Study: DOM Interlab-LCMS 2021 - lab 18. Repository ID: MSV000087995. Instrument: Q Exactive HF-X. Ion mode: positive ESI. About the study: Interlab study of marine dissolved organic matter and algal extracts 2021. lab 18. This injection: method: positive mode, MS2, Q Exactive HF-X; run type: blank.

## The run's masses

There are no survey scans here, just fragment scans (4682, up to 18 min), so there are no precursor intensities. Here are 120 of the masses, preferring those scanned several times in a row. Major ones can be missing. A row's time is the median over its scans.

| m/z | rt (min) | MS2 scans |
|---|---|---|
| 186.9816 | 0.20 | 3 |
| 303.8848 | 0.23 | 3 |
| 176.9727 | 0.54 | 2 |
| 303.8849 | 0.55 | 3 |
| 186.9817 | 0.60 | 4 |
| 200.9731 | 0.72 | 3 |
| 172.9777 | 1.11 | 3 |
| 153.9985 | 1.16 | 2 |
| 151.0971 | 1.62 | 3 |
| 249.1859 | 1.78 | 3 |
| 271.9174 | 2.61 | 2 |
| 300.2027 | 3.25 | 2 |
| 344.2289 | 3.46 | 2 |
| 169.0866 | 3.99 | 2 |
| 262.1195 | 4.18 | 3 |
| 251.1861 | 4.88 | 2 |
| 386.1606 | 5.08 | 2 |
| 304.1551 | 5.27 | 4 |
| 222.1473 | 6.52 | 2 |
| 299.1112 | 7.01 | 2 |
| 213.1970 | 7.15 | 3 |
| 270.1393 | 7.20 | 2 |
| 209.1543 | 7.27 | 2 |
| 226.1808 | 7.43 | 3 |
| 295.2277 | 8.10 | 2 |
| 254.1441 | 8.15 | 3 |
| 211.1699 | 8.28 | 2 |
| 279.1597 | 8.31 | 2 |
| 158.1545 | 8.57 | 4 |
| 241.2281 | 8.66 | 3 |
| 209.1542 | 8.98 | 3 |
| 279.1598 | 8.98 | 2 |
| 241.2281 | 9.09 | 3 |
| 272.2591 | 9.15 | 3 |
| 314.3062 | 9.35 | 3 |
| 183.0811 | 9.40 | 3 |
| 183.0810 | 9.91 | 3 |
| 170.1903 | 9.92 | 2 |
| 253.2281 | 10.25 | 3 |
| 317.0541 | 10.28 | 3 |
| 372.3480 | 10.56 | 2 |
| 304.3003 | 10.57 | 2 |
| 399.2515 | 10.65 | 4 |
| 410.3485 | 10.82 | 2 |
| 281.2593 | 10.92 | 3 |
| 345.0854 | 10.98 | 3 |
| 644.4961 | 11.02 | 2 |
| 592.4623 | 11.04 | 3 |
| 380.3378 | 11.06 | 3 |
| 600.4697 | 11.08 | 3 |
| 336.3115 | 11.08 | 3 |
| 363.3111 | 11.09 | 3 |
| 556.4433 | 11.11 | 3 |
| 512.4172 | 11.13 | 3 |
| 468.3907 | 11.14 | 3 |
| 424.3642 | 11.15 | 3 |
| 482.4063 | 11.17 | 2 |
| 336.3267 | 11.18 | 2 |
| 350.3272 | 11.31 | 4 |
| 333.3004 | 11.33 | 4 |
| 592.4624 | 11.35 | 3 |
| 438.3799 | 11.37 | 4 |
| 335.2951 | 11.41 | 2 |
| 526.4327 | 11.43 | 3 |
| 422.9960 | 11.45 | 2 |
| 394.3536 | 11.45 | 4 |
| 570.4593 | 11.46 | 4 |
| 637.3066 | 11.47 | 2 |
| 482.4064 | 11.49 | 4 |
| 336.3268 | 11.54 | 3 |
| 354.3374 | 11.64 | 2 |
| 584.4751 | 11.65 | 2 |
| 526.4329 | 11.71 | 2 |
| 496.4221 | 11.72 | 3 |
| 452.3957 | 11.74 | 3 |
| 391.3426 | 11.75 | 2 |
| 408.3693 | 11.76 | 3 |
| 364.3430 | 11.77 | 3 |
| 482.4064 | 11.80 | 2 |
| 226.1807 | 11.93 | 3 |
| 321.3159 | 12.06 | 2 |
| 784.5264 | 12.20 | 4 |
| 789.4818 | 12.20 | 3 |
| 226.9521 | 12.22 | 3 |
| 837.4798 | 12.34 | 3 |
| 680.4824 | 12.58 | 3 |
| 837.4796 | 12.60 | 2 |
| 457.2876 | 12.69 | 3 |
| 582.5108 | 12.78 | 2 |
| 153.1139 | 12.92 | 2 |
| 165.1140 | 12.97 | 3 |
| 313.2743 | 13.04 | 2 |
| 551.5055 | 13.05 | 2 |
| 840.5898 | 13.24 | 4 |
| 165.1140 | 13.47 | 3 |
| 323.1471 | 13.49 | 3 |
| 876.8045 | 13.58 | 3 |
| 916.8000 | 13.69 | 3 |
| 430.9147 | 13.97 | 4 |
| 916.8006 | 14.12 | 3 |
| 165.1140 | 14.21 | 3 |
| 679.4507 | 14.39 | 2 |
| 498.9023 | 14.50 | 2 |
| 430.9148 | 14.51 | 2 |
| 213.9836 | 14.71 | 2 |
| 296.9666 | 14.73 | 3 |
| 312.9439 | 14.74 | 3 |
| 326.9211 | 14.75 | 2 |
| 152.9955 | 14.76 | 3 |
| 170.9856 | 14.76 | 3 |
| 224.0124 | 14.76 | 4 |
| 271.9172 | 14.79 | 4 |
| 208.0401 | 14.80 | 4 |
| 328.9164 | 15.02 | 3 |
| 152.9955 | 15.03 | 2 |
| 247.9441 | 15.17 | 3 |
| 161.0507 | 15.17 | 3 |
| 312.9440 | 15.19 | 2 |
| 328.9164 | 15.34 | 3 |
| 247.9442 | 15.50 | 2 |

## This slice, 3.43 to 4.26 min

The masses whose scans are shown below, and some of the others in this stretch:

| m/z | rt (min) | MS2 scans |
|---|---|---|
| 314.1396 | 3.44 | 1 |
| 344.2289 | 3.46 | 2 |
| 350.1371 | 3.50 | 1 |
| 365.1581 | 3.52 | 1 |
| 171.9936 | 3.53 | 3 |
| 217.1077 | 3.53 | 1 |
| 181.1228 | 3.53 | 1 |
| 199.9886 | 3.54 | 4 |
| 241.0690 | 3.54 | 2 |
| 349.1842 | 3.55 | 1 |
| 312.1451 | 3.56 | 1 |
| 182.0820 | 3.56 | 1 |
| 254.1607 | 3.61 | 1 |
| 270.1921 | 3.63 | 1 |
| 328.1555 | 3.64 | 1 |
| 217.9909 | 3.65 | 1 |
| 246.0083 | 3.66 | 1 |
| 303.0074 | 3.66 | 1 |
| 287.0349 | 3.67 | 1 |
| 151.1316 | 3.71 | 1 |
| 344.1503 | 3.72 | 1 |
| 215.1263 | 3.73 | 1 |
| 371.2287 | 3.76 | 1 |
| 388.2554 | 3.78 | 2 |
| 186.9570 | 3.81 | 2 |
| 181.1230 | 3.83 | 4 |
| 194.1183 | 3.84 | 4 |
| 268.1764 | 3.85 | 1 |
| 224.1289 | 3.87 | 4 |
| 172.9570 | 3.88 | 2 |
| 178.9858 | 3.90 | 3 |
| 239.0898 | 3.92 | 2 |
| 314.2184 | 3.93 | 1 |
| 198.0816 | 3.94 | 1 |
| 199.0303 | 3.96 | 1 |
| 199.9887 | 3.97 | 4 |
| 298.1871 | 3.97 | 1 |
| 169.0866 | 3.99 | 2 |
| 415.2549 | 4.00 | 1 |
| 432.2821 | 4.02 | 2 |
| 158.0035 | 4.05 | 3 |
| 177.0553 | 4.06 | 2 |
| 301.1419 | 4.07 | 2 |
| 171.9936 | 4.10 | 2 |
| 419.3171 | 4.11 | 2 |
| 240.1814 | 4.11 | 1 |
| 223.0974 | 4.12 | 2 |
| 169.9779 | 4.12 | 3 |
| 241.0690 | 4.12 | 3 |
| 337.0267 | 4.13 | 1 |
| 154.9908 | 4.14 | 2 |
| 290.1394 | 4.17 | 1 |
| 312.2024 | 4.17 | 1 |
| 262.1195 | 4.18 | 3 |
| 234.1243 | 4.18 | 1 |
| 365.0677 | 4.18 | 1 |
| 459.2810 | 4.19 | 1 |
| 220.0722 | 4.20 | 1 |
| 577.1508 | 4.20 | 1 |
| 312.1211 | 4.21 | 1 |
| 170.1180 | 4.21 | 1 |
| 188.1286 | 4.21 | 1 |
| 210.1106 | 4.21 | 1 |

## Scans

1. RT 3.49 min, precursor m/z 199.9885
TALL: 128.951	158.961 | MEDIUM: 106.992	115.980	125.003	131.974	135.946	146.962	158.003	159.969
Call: Likely inorganic or metal-containing ion. Estimated probability 0.80.

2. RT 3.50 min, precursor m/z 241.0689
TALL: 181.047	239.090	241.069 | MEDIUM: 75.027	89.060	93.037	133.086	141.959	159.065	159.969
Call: Tentatively triacetin, CC(=O)OCC(COC(C)=O)OC(C)=O or a related isomer (C9H14O6, [M+Na]+).

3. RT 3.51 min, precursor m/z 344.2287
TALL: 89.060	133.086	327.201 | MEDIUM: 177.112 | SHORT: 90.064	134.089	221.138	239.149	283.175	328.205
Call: C14H30O8, seen as [M+NH4]+; assigned to heptaethylene glycol, OCCOCCOCCOCCOCCOCCOCCO. Estimated probability 0.96. Class: Organooxygen compounds.
Possible structures for C14H30O8 [M+NH4]+ (probability):
heptaethylene glycol, OCCOCCOCCOCCOCCOCCOCCO: 0.96
something else: 0.04
Peak formulas, by exact mass:
89.060 C4H9O2+
133.086 C6H13O3+
177.112 C8H17O4+
327.201 C14H31O8+

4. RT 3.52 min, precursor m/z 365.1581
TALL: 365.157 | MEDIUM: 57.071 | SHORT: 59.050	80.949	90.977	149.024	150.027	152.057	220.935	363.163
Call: Appears at about the same time as scan 3, and together they fit one molecule, C14H30O8, as [M+NH4]+ there and [M+K]+ here. So this ion is probably C14H30KO8+.

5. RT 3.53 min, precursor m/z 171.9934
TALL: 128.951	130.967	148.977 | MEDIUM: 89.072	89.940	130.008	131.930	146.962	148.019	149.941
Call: Probably not a sample metabolite as such: iron adduct ion, FeC4H8N2O2+. Estimated probability 0.95.

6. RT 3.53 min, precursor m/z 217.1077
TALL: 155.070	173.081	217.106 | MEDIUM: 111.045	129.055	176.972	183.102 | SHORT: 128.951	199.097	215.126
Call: Losses from the precursor: H2O to 199.097. Small ions: 155.070 C8H11O3+, 129.055 C6H9O3+, 111.045 C6H7O2+.

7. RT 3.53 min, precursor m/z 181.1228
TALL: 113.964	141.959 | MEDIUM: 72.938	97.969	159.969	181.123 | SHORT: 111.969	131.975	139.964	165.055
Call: Tentative composition C11H17O2+. The call may need more than this one scan. Much of the strong signal is not assigned to this ion.

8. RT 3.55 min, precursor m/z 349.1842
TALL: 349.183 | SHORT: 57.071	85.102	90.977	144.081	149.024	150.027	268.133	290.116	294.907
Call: The ion is C14H30NaO8+. This ion alone may not settle the call.

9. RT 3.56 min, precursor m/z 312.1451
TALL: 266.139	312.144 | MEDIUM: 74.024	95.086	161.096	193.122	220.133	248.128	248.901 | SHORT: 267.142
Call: [M+H]+ of C15H21NO6. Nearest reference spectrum 3-Pyrrolidineacetic acid, 2-carboxy-4-[(1Z,3E,5R)-5-carboxy-1-methyl-1,3-hexadien-1-yl]-, (2S,3S,4S)-, CC(=CC=CC(C)C(=O)O)C1CNC(C(=O)O)C1CC(=O)O; the fit is partial, so an isomer is as likely. (Organic acids and derivatives / Carboxylic acids and derivatives).
Peak formulas, by exact mass:
74.024 C2H4NO2+
95.086 C7H11+
161.096 C11H13O+
193.122 C12H17O2+
220.133 C13H18NO2+
248.128 C14H18NO3+
266.139 C14H20NO4+
312.144 C15H22NO6+ (precursor)

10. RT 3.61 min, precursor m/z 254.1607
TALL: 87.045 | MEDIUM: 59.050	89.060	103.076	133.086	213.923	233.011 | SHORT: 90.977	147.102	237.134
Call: The ion is C10H24NO6+. Estimated probability 0.94.
Peak formulas, by exact mass:
59.050 C3H7O+
87.045 C4H7O2+
89.060 C4H9O2+
103.076 C5H11O2+
133.086 C6H13O3+
147.102 C7H15O3+
237.134 C10H21O6+

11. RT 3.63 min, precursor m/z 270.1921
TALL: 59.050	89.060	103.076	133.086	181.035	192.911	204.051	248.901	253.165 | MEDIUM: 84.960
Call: Tentative composition C11H28NO6+.

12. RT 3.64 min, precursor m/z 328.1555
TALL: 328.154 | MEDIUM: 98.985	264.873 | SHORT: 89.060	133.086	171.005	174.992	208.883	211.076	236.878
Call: Tentative composition C19H22NO4+.

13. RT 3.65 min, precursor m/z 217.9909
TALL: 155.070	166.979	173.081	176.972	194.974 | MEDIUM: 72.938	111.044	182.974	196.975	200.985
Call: Likely inorganic or metal-containing ion. Estimated probability 0.65.

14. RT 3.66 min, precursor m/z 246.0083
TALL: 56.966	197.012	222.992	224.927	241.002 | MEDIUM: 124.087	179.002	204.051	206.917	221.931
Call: Unassigned.

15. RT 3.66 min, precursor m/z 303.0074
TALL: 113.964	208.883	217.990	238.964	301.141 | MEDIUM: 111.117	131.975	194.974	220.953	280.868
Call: Likely inorganic or metal-containing ion. Estimated probability 0.65.

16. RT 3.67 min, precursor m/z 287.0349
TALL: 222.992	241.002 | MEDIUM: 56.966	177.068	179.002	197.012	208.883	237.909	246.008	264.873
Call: Likely metal adduct ion. Estimated probability 0.58.

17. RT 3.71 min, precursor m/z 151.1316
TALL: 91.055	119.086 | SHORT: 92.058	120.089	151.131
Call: The ion is C10H16N+. Estimated probability 0.98. Class: Benzene and substituted derivatives. What was isolated is the M+1 isotope of that ion.

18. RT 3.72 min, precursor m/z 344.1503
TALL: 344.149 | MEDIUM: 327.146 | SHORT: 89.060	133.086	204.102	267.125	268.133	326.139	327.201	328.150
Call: Likely formula C19H21NO5 ([M+H]+, ion C19H22NO5+). Estimated probability 0.96. Class: Morphinans.
Possible structures for C19H21NO5 [M+H]+ (probability):
CC(=O)OC1C=CC2C3Cc4ccc(O)c5c4C2(CC[N+]3(C)[O-])C1O5 (in silico): 0.15
something else: 0.85
Peak formulas, by exact mass:
204.102 C12H14NO2+
267.125 C17H17NO2+•
268.133 C17H18NO2+
326.139 C19H20NO4+
344.149 C19H22NO5+ (precursor)

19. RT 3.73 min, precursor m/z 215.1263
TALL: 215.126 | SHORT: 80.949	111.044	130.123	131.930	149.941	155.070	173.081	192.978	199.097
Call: The ion is C9H20NaO4+. This ion alone may not settle the call.

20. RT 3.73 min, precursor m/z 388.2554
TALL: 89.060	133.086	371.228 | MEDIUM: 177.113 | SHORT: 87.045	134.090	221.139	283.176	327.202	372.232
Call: C16H34O9, seen as [M+NH4]+; assigned to Octaethylene glycol, OCCOCCOCCOCCOCCOCCOCCOCCO. Estimated probability 0.91. Class: Organooxygen compounds.
Possible structures for C16H34O9 [M+NH4]+ (probability):
Octaethylene glycol, OCCOCCOCCOCCOCCOCCOCCOCCO: 0.91
something else: 0.09
Peak formulas, by exact mass:
87.045 C4H7O2+
89.060 C4H9O2+
133.086 C6H13O3+
177.113 C8H17O4+
283.176 C12H27O7+
371.228 C16H35O9+

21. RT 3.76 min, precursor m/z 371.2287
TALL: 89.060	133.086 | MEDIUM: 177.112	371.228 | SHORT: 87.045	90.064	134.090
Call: Comes out with scan 20, and together they fit one molecule, C16H34O9, as [M+NH4]+ there and [M+H]+ here. The ion is then C16H35O9+.
Peak formulas, by exact mass:
89.060 C4H9O2+
133.086 C6H13O3+
177.112 C8H17O4+
371.228 C16H35O9+ (precursor)

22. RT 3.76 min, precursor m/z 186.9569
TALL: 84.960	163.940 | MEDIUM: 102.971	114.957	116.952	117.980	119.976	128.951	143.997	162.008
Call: Likely inorganic or metal-containing ion. Estimated probability 0.80.

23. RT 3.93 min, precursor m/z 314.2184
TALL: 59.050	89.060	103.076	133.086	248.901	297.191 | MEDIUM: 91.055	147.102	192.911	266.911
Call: Likely formula C13H28O7 ([M+NH4]+, ion C13H32NO7+). Estimated probability 0.75. Class: Organooxygen compounds.
Possible structures for C13H28O7 [M+NH4]+ (probability):
hexaethylene glycol monomethyl ether, COCCOCCOCCOCCOCCOCCO: 0.38
COCCOCCOCCOCCOCOCCOC: 0.04
something else: 0.58
Peak formulas, by exact mass:
59.050 C3H7O+
89.060 C4H9O2+
91.055 C7H7+
103.076 C5H11O2+
133.086 C6H13O3+
147.102 C7H15O3+
297.191 C13H29O7+

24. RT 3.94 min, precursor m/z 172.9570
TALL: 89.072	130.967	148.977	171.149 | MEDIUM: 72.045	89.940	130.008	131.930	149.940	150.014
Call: No confident match or formula.

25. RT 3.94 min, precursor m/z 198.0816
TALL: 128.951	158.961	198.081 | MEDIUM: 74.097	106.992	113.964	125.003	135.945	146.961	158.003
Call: Tentative composition C7H12N5S+. The call may need more than this one scan. Much of the strong signal is not assigned to this ion.

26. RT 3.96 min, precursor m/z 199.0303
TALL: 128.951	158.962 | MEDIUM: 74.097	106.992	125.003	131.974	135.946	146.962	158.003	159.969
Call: Likely inorganic or metal-containing ion. Estimated probability 0.80.

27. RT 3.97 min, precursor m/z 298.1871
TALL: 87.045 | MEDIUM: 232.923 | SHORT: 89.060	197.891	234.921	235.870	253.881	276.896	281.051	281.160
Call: Tentative formulas, best first: C12H28NO7+ 0.46. Small ions: 89.060 C4H9O2+, 87.045 C4H7O2+.

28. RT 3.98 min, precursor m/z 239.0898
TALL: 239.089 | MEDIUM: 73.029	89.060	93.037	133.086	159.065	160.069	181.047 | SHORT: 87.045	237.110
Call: Tentative composition C10H16NaO5+. Estimated probability 0.60.
Peak formulas, by exact mass:
73.029 C3H5O2+
87.045 C4H7O2+
89.060 C4H9O2+
133.086 C6H13O3+
159.065 C7H11O4+
181.047 C7H10NaO4+
239.089 C10H16NaO5+ (precursor)

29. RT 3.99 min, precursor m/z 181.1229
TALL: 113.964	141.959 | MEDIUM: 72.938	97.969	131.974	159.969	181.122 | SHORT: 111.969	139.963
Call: Tentative composition C11H17O2+. The call may need more than this one scan. Much of the strong signal is not assigned to this ion.

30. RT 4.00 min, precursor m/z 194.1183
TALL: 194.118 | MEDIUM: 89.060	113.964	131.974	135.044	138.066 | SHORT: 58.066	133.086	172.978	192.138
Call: Tentative composition C11H16NO2+.

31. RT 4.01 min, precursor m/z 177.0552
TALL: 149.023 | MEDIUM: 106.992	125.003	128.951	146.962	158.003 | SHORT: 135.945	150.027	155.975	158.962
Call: Tentative composition C10H9O3+. May be an in-source fragment. Estimated probability 0.76.
Peak formulas, by exact mass:
149.023 C8H5O3+

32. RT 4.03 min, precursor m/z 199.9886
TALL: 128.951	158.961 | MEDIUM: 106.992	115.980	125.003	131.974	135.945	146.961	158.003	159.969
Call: Likely inorganic or metal-containing ion. Estimated probability 0.80.

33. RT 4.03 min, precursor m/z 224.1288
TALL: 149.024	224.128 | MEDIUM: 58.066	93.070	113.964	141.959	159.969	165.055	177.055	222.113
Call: Tentative composition C12H18NO3+. This ion alone may not settle the call.

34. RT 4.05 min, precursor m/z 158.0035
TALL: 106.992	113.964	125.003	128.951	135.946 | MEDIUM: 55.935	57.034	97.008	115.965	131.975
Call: Likely inorganic or metal-containing ion. Estimated probability 0.80.

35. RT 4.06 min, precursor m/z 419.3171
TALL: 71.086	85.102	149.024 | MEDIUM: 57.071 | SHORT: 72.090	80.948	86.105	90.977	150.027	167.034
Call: Likely formula C26H42O4 ([M+H]+, ion C26H43O4+). Estimated probability 0.97. Class: Benzene and substituted derivatives.
Peak formulas, by exact mass:
57.071 C4H9+
71.086 C5H11+
85.102 C6H13+
149.024 C8H5O3+
167.034 C8H7O4+

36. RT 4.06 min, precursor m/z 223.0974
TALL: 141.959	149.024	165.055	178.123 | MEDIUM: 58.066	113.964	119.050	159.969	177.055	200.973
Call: Likely formula C12H14O4 ([M+H]+, ion C12H15O4+). Estimated probability 0.83.
Peak formulas, by exact mass:
119.050 C8H7O+
149.024 C8H5O3+
165.055 C9H9O3+
177.055 C10H9O3+

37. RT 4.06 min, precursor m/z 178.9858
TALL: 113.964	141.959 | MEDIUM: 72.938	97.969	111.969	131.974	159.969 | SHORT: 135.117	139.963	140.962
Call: Likely inorganic or metal-containing ion. Estimated probability 0.80.

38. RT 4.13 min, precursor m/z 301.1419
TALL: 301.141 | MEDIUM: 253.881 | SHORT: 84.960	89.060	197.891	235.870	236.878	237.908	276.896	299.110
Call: Tentative composition C16H22NaO4+. This ion alone may not settle the call.

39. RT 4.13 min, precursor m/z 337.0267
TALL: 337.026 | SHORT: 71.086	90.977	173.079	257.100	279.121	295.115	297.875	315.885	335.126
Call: Small ions: 71.086 C5H11+.

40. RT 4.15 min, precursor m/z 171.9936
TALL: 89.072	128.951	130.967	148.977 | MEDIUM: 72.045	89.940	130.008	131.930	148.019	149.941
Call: Probably not a sample metabolite as such: iron adduct ion, FeC4H8N2O2+. Estimated probability 0.95.

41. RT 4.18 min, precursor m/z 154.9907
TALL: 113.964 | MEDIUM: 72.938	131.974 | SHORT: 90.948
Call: Likely inorganic or metal-containing ion. Estimated probability 0.80.

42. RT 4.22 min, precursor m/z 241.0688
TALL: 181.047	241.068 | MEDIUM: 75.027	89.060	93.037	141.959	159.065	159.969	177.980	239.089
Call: Tentatively triacetin, CC(=O)OCC(COC(C)=O)OC(C)=O or a related isomer (C9H14O6, [M+Na]+).

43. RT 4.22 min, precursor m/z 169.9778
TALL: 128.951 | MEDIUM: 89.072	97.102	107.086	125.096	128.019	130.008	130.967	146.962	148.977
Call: Probably not a sample metabolite as such: iron adduct ion, FeC4H6N2O2+. A better scan would help confirm this. Estimated probability 0.95.

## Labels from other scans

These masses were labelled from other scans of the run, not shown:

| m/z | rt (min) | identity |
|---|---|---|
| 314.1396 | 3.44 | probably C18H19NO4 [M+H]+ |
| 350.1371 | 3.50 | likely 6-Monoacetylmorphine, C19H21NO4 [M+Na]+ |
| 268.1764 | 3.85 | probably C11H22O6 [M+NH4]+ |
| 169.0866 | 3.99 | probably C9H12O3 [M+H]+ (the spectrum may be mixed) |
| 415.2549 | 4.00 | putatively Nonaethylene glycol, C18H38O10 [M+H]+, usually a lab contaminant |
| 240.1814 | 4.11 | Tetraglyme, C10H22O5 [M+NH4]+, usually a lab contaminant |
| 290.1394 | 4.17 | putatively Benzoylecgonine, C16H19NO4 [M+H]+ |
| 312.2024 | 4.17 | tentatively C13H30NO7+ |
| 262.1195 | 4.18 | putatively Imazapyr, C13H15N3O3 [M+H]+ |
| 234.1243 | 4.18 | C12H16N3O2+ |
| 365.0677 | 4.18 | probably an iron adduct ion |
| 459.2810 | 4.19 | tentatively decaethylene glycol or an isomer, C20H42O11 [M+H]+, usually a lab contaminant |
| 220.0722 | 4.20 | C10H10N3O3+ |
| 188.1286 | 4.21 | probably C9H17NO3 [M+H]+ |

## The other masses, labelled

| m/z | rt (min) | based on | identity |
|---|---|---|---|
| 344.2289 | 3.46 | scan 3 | heptaethylene glycol, C14H30O8 [M+NH4]+, usually a lab contaminant |
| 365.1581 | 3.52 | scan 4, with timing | probably [M+K]+ of the molecule that gives 344.2289 (heptaethylene glycol), usually a lab contaminant |
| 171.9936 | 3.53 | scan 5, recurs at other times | probably an iron adduct ion (perhaps background, or a peak's tail) |
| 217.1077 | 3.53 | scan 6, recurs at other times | unlabelled (perhaps background, or a peak's tail) |
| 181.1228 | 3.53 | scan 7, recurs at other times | tentatively C11H17O2+ (the spectrum may be mixed) (perhaps background, or a peak's tail) |
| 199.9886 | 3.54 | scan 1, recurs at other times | probably an inorganic or metal-containing ion (perhaps background, or a peak's tail) |
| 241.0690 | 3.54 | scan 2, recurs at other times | tentatively triacetin or an isomer, C9H14O6 [M+Na]+ (perhaps background, or a peak's tail) |
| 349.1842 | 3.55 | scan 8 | probably C14H30NaO8+ |
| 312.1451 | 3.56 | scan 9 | tentatively 3-Pyrrolidineacetic acid, 2-carboxy-4-[(1Z,3E,5R)-5-carboxy-1-methyl-1,3-hexadien-1-yl]-, (2S,3S,4S)- or an isomer, C15H21NO6 [M+H]+ |
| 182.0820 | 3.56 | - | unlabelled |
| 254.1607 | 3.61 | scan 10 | C10H24NO6+ |
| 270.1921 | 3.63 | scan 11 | tentatively C11H28NO6+ |
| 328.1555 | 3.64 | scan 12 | tentatively C19H22NO4+ |
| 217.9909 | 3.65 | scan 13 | probably an inorganic or metal-containing ion |
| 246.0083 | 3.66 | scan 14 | unlabelled |
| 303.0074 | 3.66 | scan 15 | probably an inorganic or metal-containing ion |
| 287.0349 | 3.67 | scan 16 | probably a metal adduct ion |
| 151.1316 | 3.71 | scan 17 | perhaps an isotope peak of C10H16N+ |
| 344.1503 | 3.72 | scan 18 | probably C19H21NO5 [M+H]+ |
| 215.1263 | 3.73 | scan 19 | probably C9H20NaO4+ |
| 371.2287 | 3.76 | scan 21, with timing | probably [M+H]+ of the molecule that gives 388.2554 (Octaethylene glycol), usually a lab contaminant |
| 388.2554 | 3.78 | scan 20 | Octaethylene glycol, C16H34O9 [M+NH4]+, usually a lab contaminant |
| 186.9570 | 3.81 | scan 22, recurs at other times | probably an inorganic or metal-containing ion (perhaps background, or a peak's tail) |
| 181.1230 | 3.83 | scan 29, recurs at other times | tentatively C11H17O2+ (the spectrum may be mixed) (perhaps background, or a peak's tail) |
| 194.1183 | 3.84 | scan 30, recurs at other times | tentatively C11H16NO2+ (perhaps background, or a peak's tail) |
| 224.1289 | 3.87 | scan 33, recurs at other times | tentatively C12H18NO3+ (perhaps background, or a peak's tail) |
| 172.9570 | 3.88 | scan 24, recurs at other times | unlabelled (perhaps background, or a peak's tail) |
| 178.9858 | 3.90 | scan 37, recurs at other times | probably an inorganic or metal-containing ion (perhaps background, or a peak's tail) |
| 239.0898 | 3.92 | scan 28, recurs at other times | tentatively C10H16NaO5+ (perhaps background, or a peak's tail) |
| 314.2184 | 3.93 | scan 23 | probably C13H28O7 [M+NH4]+ |
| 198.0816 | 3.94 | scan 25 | tentatively C7H12N5S+ (the spectrum may be mixed) |
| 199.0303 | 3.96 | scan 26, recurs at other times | probably an inorganic or metal-containing ion (perhaps background, or a peak's tail) |
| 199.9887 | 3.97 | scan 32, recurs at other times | probably an inorganic or metal-containing ion (perhaps background, or a peak's tail) |
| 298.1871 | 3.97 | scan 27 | unlabelled |
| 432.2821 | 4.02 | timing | probably [M+NH4]+ of the molecule that gives 415.2549 (putatively Nonaethylene glycol), usually a lab contaminant |
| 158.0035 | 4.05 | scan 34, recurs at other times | probably an inorganic or metal-containing ion (perhaps background, or a peak's tail) |
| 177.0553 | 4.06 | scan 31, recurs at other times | tentatively C10H9O3+ (perhaps background, or a peak's tail) |
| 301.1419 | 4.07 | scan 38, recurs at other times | tentatively C16H22NaO4+ (perhaps background, or a peak's tail) |
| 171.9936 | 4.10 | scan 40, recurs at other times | probably an iron adduct ion (perhaps background, or a peak's tail) |
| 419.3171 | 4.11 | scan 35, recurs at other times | probably C26H42O4 [M+H]+ (perhaps background, or a peak's tail) |
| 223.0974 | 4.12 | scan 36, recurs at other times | probably C12H14O4 [M+H]+ (perhaps background, or a peak's tail) |
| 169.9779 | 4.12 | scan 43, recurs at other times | probably an iron adduct ion (perhaps background, or a peak's tail) |
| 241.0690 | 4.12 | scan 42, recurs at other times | tentatively triacetin or an isomer, C9H14O6 [M+Na]+ (perhaps background, or a peak's tail) |
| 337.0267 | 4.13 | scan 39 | unlabelled |
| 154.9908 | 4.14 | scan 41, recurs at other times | probably an inorganic or metal-containing ion (perhaps background, or a peak's tail) |
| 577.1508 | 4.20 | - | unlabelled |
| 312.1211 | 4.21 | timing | probably [M+Na]+ of the molecule that gives 290.1394 (putatively Benzoylecgonine) |
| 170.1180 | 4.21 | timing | probably [M+H-H2O]+ of the molecule that gives 188.1286 (C9H17NO3) |
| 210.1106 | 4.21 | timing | probably [M+Na]+ of the molecule that gives 188.1286 (C9H17NO3) |

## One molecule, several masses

- At 3.46 min, 2 masses probably come from one molecule, heptaethylene glycol (C14H30O8), usually a lab contaminant: 344.2289 [M+NH4]+ and 365.1581 [M+K]+.
- At 3.78 min, 2 masses probably come from one molecule, Octaethylene glycol (C16H34O9), usually a lab contaminant: 388.2554 [M+NH4]+ and 371.2287 [M+H]+.
- At 4.00 min, 2 masses probably come from one molecule, putatively Nonaethylene glycol (C18H38O10), usually a lab contaminant: 415.2549 [M+H]+ and 432.2821 [M+NH4]+.
- At 4.17 min, 2 masses probably come from one molecule, putatively Benzoylecgonine (C16H19NO4): 290.1394 [M+H]+ and 312.1211 [M+Na]+.
- At 4.21 min, 3 masses probably come from one molecule, C9H17NO3: 188.1286 [M+H]+, 210.1106 [M+Na]+ and 170.1180 [M+H-H2O]+.